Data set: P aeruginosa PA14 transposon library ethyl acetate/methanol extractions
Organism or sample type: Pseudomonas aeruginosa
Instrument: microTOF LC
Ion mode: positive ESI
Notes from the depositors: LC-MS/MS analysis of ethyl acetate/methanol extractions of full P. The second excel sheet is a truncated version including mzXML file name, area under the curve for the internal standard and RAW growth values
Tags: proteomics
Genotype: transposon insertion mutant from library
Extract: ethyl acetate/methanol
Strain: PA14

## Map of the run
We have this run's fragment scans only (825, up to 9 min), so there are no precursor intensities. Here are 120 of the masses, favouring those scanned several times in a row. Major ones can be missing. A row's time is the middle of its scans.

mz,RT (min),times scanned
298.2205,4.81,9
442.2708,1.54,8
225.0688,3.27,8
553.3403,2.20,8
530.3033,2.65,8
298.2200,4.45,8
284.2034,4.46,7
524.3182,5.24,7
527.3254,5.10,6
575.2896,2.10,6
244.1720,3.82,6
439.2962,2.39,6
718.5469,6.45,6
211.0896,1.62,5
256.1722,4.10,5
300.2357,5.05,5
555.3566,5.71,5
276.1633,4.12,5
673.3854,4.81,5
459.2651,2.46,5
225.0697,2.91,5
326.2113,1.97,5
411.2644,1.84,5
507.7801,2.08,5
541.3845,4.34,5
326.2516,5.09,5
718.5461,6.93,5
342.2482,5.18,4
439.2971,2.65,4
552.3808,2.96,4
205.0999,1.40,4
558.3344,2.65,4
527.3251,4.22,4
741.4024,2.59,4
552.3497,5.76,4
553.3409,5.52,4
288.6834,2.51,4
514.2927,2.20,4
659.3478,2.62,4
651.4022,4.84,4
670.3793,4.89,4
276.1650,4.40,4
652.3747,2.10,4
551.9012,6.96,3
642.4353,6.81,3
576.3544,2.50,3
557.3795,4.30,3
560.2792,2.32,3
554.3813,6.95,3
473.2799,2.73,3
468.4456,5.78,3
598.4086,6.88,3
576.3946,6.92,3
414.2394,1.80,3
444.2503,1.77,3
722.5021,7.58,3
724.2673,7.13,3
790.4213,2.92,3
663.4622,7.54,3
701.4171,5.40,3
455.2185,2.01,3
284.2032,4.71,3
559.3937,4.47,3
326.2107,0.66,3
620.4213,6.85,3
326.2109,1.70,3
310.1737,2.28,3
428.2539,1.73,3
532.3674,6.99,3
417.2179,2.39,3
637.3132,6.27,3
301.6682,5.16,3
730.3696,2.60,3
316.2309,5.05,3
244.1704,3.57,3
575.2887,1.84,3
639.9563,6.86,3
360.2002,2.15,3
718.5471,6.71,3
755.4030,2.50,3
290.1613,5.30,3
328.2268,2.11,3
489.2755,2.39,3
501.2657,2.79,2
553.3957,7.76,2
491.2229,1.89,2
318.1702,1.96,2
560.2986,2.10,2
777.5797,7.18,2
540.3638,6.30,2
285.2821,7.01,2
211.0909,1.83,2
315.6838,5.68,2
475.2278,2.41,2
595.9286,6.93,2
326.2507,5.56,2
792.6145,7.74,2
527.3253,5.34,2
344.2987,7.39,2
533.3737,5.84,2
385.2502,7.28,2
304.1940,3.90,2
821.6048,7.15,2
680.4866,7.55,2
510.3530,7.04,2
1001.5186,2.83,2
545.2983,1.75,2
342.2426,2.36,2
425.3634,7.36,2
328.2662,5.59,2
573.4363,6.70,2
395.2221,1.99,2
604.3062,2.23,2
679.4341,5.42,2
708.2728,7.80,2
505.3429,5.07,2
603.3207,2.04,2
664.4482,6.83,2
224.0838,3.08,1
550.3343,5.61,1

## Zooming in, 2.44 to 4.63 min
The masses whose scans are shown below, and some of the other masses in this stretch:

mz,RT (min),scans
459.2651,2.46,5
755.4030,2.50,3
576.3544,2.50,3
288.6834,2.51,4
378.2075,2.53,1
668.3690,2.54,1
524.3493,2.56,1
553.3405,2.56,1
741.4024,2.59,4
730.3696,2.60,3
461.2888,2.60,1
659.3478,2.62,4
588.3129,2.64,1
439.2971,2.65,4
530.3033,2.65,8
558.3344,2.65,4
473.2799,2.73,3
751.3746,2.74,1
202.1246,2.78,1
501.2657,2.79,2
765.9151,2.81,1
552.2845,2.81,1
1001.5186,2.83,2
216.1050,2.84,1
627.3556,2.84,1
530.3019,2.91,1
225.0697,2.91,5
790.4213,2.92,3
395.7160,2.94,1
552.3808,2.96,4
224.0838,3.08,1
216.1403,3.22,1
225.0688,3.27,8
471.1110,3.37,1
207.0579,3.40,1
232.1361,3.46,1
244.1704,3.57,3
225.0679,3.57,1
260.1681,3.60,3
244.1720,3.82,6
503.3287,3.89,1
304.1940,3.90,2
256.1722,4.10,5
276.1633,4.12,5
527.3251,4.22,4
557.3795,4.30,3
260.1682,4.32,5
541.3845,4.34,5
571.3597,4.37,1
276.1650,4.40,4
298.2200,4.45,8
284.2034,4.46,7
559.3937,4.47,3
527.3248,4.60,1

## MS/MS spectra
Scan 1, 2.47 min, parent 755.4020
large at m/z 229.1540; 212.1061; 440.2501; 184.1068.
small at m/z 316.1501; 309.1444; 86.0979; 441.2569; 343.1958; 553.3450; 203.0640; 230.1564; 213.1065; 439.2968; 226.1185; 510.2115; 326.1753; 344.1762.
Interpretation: Likely formula C33H54N8O12 ([M+H]+, ion C33H55N8O12+). Confidence 0.85.
Peak formulas, by exact mass: m/z 86.0979 C5H12N+ | m/z 184.1068 C8H14N3O2+ | m/z 212.1061 C14H14NO+ | m/z 226.1185 C10H16N3O3+

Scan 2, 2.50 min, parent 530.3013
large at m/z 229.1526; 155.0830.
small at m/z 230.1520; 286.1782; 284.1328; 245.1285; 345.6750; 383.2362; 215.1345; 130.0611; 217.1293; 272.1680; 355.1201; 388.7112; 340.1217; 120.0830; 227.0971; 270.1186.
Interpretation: Tentatively CCC(C)C(NC(=O)C1CCCN1C(=O)CNC(=O)C1CCCN1C(=O)C(N)Cc1ccccc1)C(=O)O or a related isomer (C27H39N5O6, [M+H]+). Confidence 0.52. Likely class: Polypeptides. A better scan would help confirm this.
Possible structures for C27H39N5O6 [M+H]+ (probability): 0.29 CCC(C)C(NC(=O)C1CCCN1C(=O)CNC(=O)C1CCCN1C(=O)C(N)Cc1ccccc1)C(=O)O | 0.07 CC(C)CC(NC(=O)C1CCCN1C(=O)CNC(=O)C1CCCN1C(=O)C(N)Cc1ccccc1)C(=O)O (in silico) | 0.03 CCC(C)C(NC(=O)C1CCCN1C(=O)C(Cc1ccccc1)NC(=O)C1CCCN1C(=O)CN)C(=O)O | 0.61 something else
Peak formulas, by exact mass: m/z 130.0611 C4H8N3O2+ | m/z 155.0830 C7H11N2O2+ | m/z 217.1293 C8H17N4O3+ | m/z 227.0971 C5H15N4O6+ | m/z 229.1526 C11H21N2O3+ | m/z 245.1285 C14H17N2O2+ | m/z 270.1186 C10H16N5O4+ | m/z 284.1328 C11H18N5O4+ | m/z 355.1201 C20H19O6+

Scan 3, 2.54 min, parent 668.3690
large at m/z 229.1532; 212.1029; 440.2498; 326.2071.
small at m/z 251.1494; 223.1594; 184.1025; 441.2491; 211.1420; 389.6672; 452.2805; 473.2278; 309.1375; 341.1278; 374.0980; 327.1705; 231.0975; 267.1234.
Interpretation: Best ion formula, uncertain: C29H50N9O9+. A better scan would help confirm this. Confidence 0.69.
Peak formulas, by exact mass: m/z 212.1029 C9H14N3O3+

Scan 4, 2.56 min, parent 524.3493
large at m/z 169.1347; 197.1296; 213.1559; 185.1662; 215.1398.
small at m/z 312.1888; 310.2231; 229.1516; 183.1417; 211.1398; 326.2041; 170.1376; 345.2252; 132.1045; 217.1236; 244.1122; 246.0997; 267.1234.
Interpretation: Likely formula C26H45N5O6 ([M+H]+, ion C26H46N5O6+). Confidence 0.85. Likely class: Polypeptides. A better scan would help confirm this.
Possible structures for C26H45N5O6 [M+H]+ (probability): 0.48 CC(C)CC(NC(=O)C(N)C(C)C)C(=O)N1CCCC1C(=O)NC(C(=O)N1CCCC1C(=O)O)C(C)C | 0.03 CCC(C)C(NC(=O)C(N)C(C)C)C(=O)N1CCCC1C(=O)NC(C(=O)N1CCCC1C(=O)O)C(C)C (in silico) | 0.49 something else
Peak formulas, by exact mass: m/z 169.1347 C9H17N2O+ | m/z 185.1662 C10H21N2O+ | m/z 197.1296 C10H17N2O2+ | m/z 211.1398 C6H19N4O4+ | m/z 215.1398 C10H19N2O3+ | m/z 217.1236 C14H17O2+ | m/z 244.1122 C18H14N+

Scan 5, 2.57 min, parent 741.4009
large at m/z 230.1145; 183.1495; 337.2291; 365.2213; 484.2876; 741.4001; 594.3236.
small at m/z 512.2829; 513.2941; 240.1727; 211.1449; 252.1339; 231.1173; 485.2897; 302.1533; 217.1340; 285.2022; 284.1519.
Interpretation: Likely formula C36H52N8O9 ([M+H]+, ion C36H53N8O9+). A better scan would help confirm this. Confidence 0.76.
Possible structures for C36H52N8O9 [M+H]+ (probability): 0.45 CCC(C)C(NC(=O)C1CCCN1C(=O)CNC(=O)C1CCCN1C(=O)C(N)Cc1ccccc1)C(=O)N1CCCC1C(=O)NC(CC(N)=O)C(=O)O | 0.55 something else
Peak formulas, by exact mass: m/z 183.1495 C10H19N2O+ | m/z 211.1449 C11H19N2O2+ | m/z 217.1340 C13H17N2O+ | m/z 252.1339 C12H18N3O3+ | m/z 741.4001 C36H53N8O9+ precursor

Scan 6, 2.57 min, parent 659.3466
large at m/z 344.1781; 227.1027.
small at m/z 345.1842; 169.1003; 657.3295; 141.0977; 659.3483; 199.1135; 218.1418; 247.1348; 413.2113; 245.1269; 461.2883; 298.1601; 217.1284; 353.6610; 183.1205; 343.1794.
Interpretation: Likely formula C32H46N6O9 ([M+H]+, ion C32H47N6O9+). Confidence 0.92. Likely class: Carboxylic acids and derivatives. A better scan would help confirm this.
Possible structures for C32H46N6O9 [M+H]+ (probability): 0.20 CC(N)C(=O)N1CCCC1C(=O)NC(Cc1ccccc1)C(=O)N1CCCC1C(=O)NC(CCC(=O)O)C(=O)NC(C(=O)O)C(C)C (in silico) | 0.80 something else
Peak formulas, by exact mass: m/z 169.1003 C13H13+ | m/z 217.1284 C8H17N4O3+ | m/z 247.1348 C15H19O3+

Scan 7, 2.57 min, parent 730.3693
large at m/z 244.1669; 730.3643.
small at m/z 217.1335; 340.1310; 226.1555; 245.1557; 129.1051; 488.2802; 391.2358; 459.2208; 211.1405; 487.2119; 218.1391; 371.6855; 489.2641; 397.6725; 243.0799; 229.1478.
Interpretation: Likely formula C35H51N7O8S ([M+H]+, ion C35H52N7O8S+). Confidence 0.92. Likely class: Polypeptides. A better scan would help confirm this.
Possible structures for C35H51N7O8S [M+H]+ (probability): 0.20 CSCCC(NC(=O)C1CCC(=O)N1)C(=O)N1CCCC1C(=O)NC(Cc1ccccc1)C(=O)N1CCCC1C(=O)NC(CCCCN)C(=O)O (in silico) | 0.80 something else
Peak formulas, by exact mass: m/z 211.1405 C6H19N4O4+ | m/z 217.1335 C13H17N2O+ | m/z 226.1555 C11H20N3O2+ | m/z 730.3643 C35H52N7O8S+ precursor

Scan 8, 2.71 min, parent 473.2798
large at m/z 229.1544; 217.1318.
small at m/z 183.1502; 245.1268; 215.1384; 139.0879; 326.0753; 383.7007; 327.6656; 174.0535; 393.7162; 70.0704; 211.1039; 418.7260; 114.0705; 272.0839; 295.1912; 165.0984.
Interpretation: Likely formula C25H36N4O5 ([M+H]+, ion C25H37N4O5+). Confidence 0.90. Likely class: Polypeptides. A better scan would help confirm this.
Possible structures for C25H36N4O5 [M+H]+ (probability): 0.17 CCC(C)C(NC(=O)C1CCCN1C(=O)C(Cc1ccccc1)NC(=O)C1CCCN1)C(=O)O (in silico) | 0.03 CC(C)CC(NC(=O)C1CCCN1C(=O)C(Cc1ccccc1)NC(=O)C1CCCN1)C(=O)O (in silico) | 0.80 something else
Peak formulas, by exact mass: m/z 139.0879 C7H11N2O+ | m/z 165.0984 C4H13N4O3+ | m/z 183.1502 C10H19N2O+ | m/z 211.1039 C5H15N4O5+ | m/z 215.1384 C10H19N2O3+ | m/z 229.1544 C11H21N2O3+

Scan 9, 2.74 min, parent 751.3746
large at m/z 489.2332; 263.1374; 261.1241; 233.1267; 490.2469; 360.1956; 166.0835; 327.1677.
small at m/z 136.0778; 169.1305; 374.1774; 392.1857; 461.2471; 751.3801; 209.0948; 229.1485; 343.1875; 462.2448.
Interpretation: Likely CC(C)C(NC(=O)C1CCCN1C(=O)C(N)Cc1ccc(O)cc1)C(=O)NC(CCC(=O)O)C(=O)N1CCCC1C(=O)NC(Cc1ccccc1)C(=O)O or a close isomer (C38H50N6O10, [M+H]+). Confidence 0.71.
Peak formulas, by exact mass: m/z 209.0948 C15H13O+ | m/z 261.1241 C14H17N2O3+

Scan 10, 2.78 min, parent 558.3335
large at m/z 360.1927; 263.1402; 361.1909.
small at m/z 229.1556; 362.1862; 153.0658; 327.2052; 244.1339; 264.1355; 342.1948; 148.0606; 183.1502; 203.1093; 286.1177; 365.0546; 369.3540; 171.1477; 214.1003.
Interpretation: Tentatively CC(C)C(N)C(=O)NC(C(=O)N1CCCC1C(=O)N1CCCC1C(=O)NC(Cc1ccccc1)C(=O)O)C(C)C or a related isomer (C29H43N5O6, [M+H]+). Confidence 0.64. Likely class: Polypeptides. A better scan would help confirm this.
Peak formulas, by exact mass: m/z 153.0658 C7H9N2O2+ | m/z 183.1502 C10H19N2O+ | m/z 229.1556 C11H21N2O3+ | m/z 244.1339 C15H18NO2+ | m/z 360.1927 C19H26N3O4+ | m/z 361.1909 C18H25N4O4+

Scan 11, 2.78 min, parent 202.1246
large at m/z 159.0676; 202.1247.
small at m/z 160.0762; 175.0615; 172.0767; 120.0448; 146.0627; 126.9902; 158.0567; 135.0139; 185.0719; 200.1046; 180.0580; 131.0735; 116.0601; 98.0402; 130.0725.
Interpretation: [M+H]+ of C13H15NO; best candidate, uncertain: 2-butyl-1H-quinolin-4-one, CCCCc1cc(=O)c2ccccc2[nH]1. Confidence 0.63. Likely class: Quinolines and derivatives.
Possible structures for C13H15NO [M+H]+ (probability): 0.63 2-butyl-1H-quinolin-4-one, CCCCc1cc(=O)c2ccccc2[nH]1 | 0.06 2-(2-methylpropyl)-1H-quinolin-4-one, CC(C)Cc1cc(=O)c2ccccc2[nH]1 | 0.03 3-butyl-1H-quinolin-4-one, CCCCc1c[nH]c2ccccc2c1=O | 0.28 something else
Peak formulas, by exact mass: m/z 120.0448 C7H6NO+ (C6H10 lost) | m/z 160.0762 C10H10NO+ (C3H6 lost) | m/z 172.0767 C11H10NO+ (C2H6 lost) | m/z 202.1247 C13H16NO+ precursor

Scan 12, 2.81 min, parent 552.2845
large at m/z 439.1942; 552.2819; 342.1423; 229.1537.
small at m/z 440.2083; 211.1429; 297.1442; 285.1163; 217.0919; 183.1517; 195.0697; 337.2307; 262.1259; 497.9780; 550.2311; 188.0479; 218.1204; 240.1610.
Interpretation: Likely formula C27H39N5O6 ([M+Na]+, ion C27H39N5NaO6+). A better scan would help confirm this. Confidence 0.76.
Possible structures for C27H39N5O6 [M+Na]+ (probability): 0.04 CC(C)CC(NC(=O)C1CCCN1C(=O)C(Cc1ccccc1)NC(=O)C1CCCN1C(=O)CN)C(=O)O | 0.04 CCC(C)C(NC(=O)C1CCCN1C(=O)C(Cc1ccccc1)NC(=O)C1CCCN1C(=O)CN)C(=O)O | 0.04 CCC(C)C(NC(=O)C1CCCN1C(=O)C(Cc1ccccc1)NC(=O)CNC(=O)C1CCCN1)C(=O)O (in silico) | 0.88 something else
Peak formulas, by exact mass: m/z 218.1204 C5H17N5NaO3+ | m/z 240.1610 C13H22NO3+ | m/z 552.2819 C27H39N5NaO6+ precursor

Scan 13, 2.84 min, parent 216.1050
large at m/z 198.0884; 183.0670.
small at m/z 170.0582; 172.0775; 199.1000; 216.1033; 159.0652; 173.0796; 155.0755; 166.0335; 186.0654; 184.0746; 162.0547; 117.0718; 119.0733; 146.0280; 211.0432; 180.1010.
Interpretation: Probably not a sample metabolite as such: calcium adduct ion, CaC12H18N+. Confidence 0.77.

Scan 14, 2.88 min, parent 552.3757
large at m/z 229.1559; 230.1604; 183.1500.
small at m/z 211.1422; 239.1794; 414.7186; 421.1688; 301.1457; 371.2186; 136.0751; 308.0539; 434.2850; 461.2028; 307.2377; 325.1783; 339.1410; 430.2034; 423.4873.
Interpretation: Best ion formula, uncertain: C28H50N5O6+. Confidence 0.56.
Possible structures for C28H49N5O6 [M+H]+ (probability): 0.13 CCC(C)C(N)C(=O)N1CCCC1C(=O)NC(C(=O)N1CCCC1C(=O)NC(C(=O)O)C(C)CC)C(C)CC (in silico) | 0.87 something else
Peak formulas, by exact mass: m/z 136.0751 C8H10NO+ | m/z 183.1500 C10H19N2O+ | m/z 239.1794 C18H23+ | m/z 307.2377 C18H31N2O2+ | m/z 325.1783 C16H25N2O5+ | m/z 371.2186 C18H31N2O6+

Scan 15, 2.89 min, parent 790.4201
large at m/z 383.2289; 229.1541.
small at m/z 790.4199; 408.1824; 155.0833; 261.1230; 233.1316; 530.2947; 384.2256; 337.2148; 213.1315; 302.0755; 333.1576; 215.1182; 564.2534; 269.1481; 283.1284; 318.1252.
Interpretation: Likely CCC(C)C(NC(=O)C1CCCN1C(=O)CNC(=O)C1CCCN1C(=O)C(Cc1ccccc1)NC(=O)C1CCCN1C(=O)C(N)Cc1ccc(O)cc1)C(=O)O or a close isomer (C41H55N7O9, [M+H]+). Confidence 0.70.
Peak formulas, by exact mass: m/z 155.0833 C7H11N2O2+ | m/z 215.1182 C13H15N2O+ | m/z 229.1541 C11H21N2O3+ | m/z 233.1316 C18H17+ | m/z 261.1230 C14H17N2O3+ | m/z 790.4199 C41H56N7O9+ precursor

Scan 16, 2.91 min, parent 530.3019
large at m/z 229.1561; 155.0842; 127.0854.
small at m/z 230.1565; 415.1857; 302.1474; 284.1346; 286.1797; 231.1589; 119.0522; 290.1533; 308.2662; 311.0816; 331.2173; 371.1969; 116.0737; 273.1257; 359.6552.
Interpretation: Tentatively CCC(C)C(NC(=O)C1CCCN1C(=O)CNC(=O)C1CCCN1C(=O)C(N)Cc1ccccc1)C(=O)O or a related isomer (C27H39N5O6, [M+H]+). A better scan would help confirm this. Confidence 0.52.
Possible structures for C27H39N5O6 [M+H]+ (probability): 0.29 CCC(C)C(NC(=O)C1CCCN1C(=O)CNC(=O)C1CCCN1C(=O)C(N)Cc1ccccc1)C(=O)O | 0.07 CC(C)CC(NC(=O)C1CCCN1C(=O)CNC(=O)C1CCCN1C(=O)C(N)Cc1ccccc1)C(=O)O (in silico) | 0.03 CCC(C)C(NC(=O)C1CCCN1C(=O)C(Cc1ccccc1)NC(=O)C1CCCN1C(=O)CN)C(=O)O | 0.61 something else
Peak formulas, by exact mass: m/z 155.0842 C12H11+ | m/z 284.1346 C11H18N5O4+ | m/z 286.1797 C18H24NO2+ | m/z 331.2173 C23H27N2+ | m/z 415.1857 C22H27N2O6+

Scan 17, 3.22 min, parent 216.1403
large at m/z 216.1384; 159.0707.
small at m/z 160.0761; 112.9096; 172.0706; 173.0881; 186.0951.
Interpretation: Best ion formula, uncertain: C14H18NO+. A better scan would help confirm this.

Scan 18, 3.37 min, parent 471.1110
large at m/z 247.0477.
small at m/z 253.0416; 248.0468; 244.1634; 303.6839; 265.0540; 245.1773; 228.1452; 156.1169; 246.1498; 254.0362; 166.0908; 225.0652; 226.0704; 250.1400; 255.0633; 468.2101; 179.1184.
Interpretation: Best ion formula, uncertain: C26H16N4NaO4+. A better scan would help confirm this. Confidence 0.84.

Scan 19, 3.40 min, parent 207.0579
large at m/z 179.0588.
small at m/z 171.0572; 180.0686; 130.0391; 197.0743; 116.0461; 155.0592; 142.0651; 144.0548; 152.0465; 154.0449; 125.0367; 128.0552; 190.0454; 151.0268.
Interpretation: [M+H-H2O]+ of C13H8N2O2; best candidate, uncertain: phenazine-1-carboxylic acid, O=C(O)c1cccc2nc3ccccc3nc12. Confidence 0.63. Likely class: Diazanaphthalenes.
Possible structures for C13H8N2O2 [M+H-H2O]+ (probability): 0.63 phenazine-1-carboxylic acid, O=C(O)c1cccc2nc3ccccc3nc12 | 0.10 phenazin-1-yl formate, O=COc1cccc2nc3ccccc3nc12 | 0.27 something else
Peak formulas, by exact mass: m/z 179.0588 C12H7N2+ (CO lost)

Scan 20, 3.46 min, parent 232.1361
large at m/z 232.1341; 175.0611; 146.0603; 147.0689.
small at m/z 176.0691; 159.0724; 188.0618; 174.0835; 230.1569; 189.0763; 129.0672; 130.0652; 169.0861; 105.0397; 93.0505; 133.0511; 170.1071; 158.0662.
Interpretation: Likely formula C14H17NO2 ([M+H]+, ion C14H18NO2+). Confidence 0.86. Likely class: Quinolines and derivatives.
Possible structures for C14H17NO2 [M+H]+ (probability): 0.14 3-hydroxy-2-pentyl-1H-quinolin-4-one, CCCCCc1nc2ccccc2c(O)c1O (in silico) | 0.86 something else
Peak formulas, by exact mass: m/z 130.0652 C9H8N+ | m/z 146.0603 C9H8NO+ (C5H10O lost) | m/z 176.0691 C10H10NO2+ (C4H8 lost) | m/z 232.1341 C14H18NO2+ precursor

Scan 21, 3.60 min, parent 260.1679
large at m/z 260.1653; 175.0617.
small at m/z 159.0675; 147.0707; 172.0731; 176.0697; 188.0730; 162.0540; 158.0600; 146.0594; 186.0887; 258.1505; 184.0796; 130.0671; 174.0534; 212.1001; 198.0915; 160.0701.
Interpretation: Probably not a sample metabolite as such: calcium adduct ion, CaC15H26N+. Confidence 0.70.

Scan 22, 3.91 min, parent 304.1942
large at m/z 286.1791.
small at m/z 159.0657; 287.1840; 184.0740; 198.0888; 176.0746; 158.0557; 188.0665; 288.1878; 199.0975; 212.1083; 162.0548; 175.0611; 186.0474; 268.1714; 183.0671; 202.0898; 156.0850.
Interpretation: Best ion formula, uncertain: C18H26NO3+. Confidence 0.90. Likely class: Quinolines and derivatives. A better scan would help confirm this.
Peak formulas, by exact mass: m/z 286.1791 C18H24NO2+ (H2O lost)

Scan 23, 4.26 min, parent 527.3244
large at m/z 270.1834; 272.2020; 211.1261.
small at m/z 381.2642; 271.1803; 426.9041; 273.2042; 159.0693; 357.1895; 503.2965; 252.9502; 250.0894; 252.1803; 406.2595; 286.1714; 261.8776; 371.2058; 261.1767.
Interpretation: Best ion formula, uncertain: C26H48NaO9+. A better scan would help confirm this.

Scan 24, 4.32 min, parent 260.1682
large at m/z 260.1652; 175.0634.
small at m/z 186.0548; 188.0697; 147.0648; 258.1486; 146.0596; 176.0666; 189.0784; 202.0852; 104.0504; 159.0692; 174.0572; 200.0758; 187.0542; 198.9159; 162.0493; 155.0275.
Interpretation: Likely formula C16H21NO2 ([M+H]+, ion C16H22NO2+). Confidence 0.75.
Possible structures for C16H21NO2 [M+H]+ (probability): 0.24 2-heptyl-3-hydroxy-4(1H)-Quinolone, CCCCCCCc1nc2ccccc2c(O)c1O | 0.76 something else
Peak formulas, by exact mass: m/z 146.0596 C9H8NO+ | m/z 188.0697 C11H10NO2+ (C5H12 lost) | m/z 202.0852 C12H12NO2+ (C4H10 lost) | m/z 260.1652 C16H22NO2+ precursor

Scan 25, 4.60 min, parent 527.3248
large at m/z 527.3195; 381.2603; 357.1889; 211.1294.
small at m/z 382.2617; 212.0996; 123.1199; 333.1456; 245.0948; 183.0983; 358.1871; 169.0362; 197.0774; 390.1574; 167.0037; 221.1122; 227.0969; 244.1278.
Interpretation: Tentatively Rha-C10-C10, CCCCCCCC(CC(=O)O)OC(=O)CC(CCCCCCC)OC1OC(C)C(O)C(O)C1O or a related isomer (C26H48O9, [M+Na]+). A better scan would help confirm this. Confidence 0.67.
Peak formulas, by exact mass: m/z 169.0362 C4H9O7+ | m/z 183.0983 C8H16NaO3+ | m/z 197.0774 C8H14NaO4+ | m/z 211.1294 C10H20NaO3+ | m/z 221.1122 C11H18NaO3+ | m/z 381.2603 C20H38NaO5+ | m/z 527.3195 C26H48NaO9+ precursor

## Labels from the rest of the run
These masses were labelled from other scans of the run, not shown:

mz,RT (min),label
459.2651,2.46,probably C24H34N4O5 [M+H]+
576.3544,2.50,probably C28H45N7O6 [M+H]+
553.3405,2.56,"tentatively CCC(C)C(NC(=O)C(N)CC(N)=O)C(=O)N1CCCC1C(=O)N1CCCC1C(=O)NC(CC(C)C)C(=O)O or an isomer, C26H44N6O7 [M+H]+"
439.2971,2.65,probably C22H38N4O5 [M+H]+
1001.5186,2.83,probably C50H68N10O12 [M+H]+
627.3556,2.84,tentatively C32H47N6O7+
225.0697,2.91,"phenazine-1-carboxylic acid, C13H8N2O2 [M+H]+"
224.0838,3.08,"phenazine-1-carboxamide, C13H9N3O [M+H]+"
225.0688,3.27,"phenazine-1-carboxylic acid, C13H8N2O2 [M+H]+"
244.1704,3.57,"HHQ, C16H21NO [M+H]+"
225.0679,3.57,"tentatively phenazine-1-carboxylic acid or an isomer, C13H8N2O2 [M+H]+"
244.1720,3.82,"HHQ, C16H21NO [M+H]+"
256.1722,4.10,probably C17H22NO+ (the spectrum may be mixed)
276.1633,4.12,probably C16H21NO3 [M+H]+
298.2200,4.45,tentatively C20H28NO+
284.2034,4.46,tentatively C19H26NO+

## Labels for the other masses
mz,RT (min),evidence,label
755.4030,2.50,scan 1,probably C33H54N8O12 [M+H]+
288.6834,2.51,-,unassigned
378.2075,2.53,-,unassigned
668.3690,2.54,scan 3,tentatively C29H50N9O9+
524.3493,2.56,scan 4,probably C26H45N5O6 [M+H]+
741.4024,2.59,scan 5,probably C36H52N8O9 [M+H]+
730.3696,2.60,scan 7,probably C35H51N7O8S [M+H]+
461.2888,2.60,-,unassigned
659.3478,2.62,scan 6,probably C32H46N6O9 [M+H]+
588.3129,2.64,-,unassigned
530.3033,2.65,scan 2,"tentatively CCC(C)C(NC(=O)C1CCCN1C(=O)CNC(=O)C1CCCN1C(=O)C(N)Cc1ccccc1)C(=O)O or an isomer, C27H39N5O6 [M+H]+"
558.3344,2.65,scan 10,"tentatively CC(C)C(N)C(=O)NC(C(=O)N1CCCC1C(=O)N1CCCC1C(=O)NC(Cc1ccccc1)C(=O)O)C(C)C or an isomer, C29H43N5O6 [M+H]+"
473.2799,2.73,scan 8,probably C25H36N4O5 [M+H]+
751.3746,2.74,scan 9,"likely CC(C)C(NC(=O)C1CCCN1C(=O)C(N)Cc1ccc(O)cc1)C(=O)NC(CCC(=O)O)C(=O)N1CCCC1C(=O)NC(Cc1ccccc1)C(=O)O or an isomer, C38H50N6O10 [M+H]+"
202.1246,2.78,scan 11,"tentatively 2-butyl-1H-quinolin-4-one, C13H15NO [M+H]+"
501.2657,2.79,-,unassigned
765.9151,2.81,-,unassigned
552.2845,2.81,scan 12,probably C27H39N5O6 [M+Na]+
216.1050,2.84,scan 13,probably a calcium adduct ion
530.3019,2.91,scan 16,"tentatively CCC(C)C(NC(=O)C1CCCN1C(=O)CNC(=O)C1CCCN1C(=O)C(N)Cc1ccccc1)C(=O)O or an isomer, C27H39N5O6 [M+H]+"
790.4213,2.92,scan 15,"likely CCC(C)C(NC(=O)C1CCCN1C(=O)CNC(=O)C1CCCN1C(=O)C(Cc1ccccc1)NC(=O)C1CCCN1C(=O)C(N)Cc1ccc(O)cc1)C(=O)O or an isomer, C41H55N7O9 [M+H]+"
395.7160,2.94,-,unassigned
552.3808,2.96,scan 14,tentatively C28H50N5O6+
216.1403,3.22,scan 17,tentatively C14H18NO+
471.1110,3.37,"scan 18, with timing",probably [2M+Na]+ of the molecule that gives 207.0579 (tentatively phenazine-1-carboxylic acid)
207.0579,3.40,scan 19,"tentatively phenazine-1-carboxylic acid, C13H8N2O2 [M+H-H2O]+"
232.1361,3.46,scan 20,probably C14H17NO2 [M+H]+
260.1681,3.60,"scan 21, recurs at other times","probably a calcium adduct ion (perhaps background, or a peak's tail)"
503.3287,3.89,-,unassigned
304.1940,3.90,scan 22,tentatively C18H26NO3+
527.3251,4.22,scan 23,tentatively C26H48NaO9+
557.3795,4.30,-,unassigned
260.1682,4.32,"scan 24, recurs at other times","probably C16H21NO2 [M+H]+ (perhaps background, or a peak's tail)"
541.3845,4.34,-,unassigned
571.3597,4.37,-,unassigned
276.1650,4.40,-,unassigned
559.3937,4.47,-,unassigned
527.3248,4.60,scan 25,"tentatively Rha-C10-C10 or an isomer, C26H48O9 [M+Na]+"

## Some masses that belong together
- At 3.40 min, 2 masses probably come from one molecule, tentatively phenazine-1-carboxylic acid (C13H8N2O2): 207.0579 [M+H-H2O]+ and 471.1110 [2M+Na]+.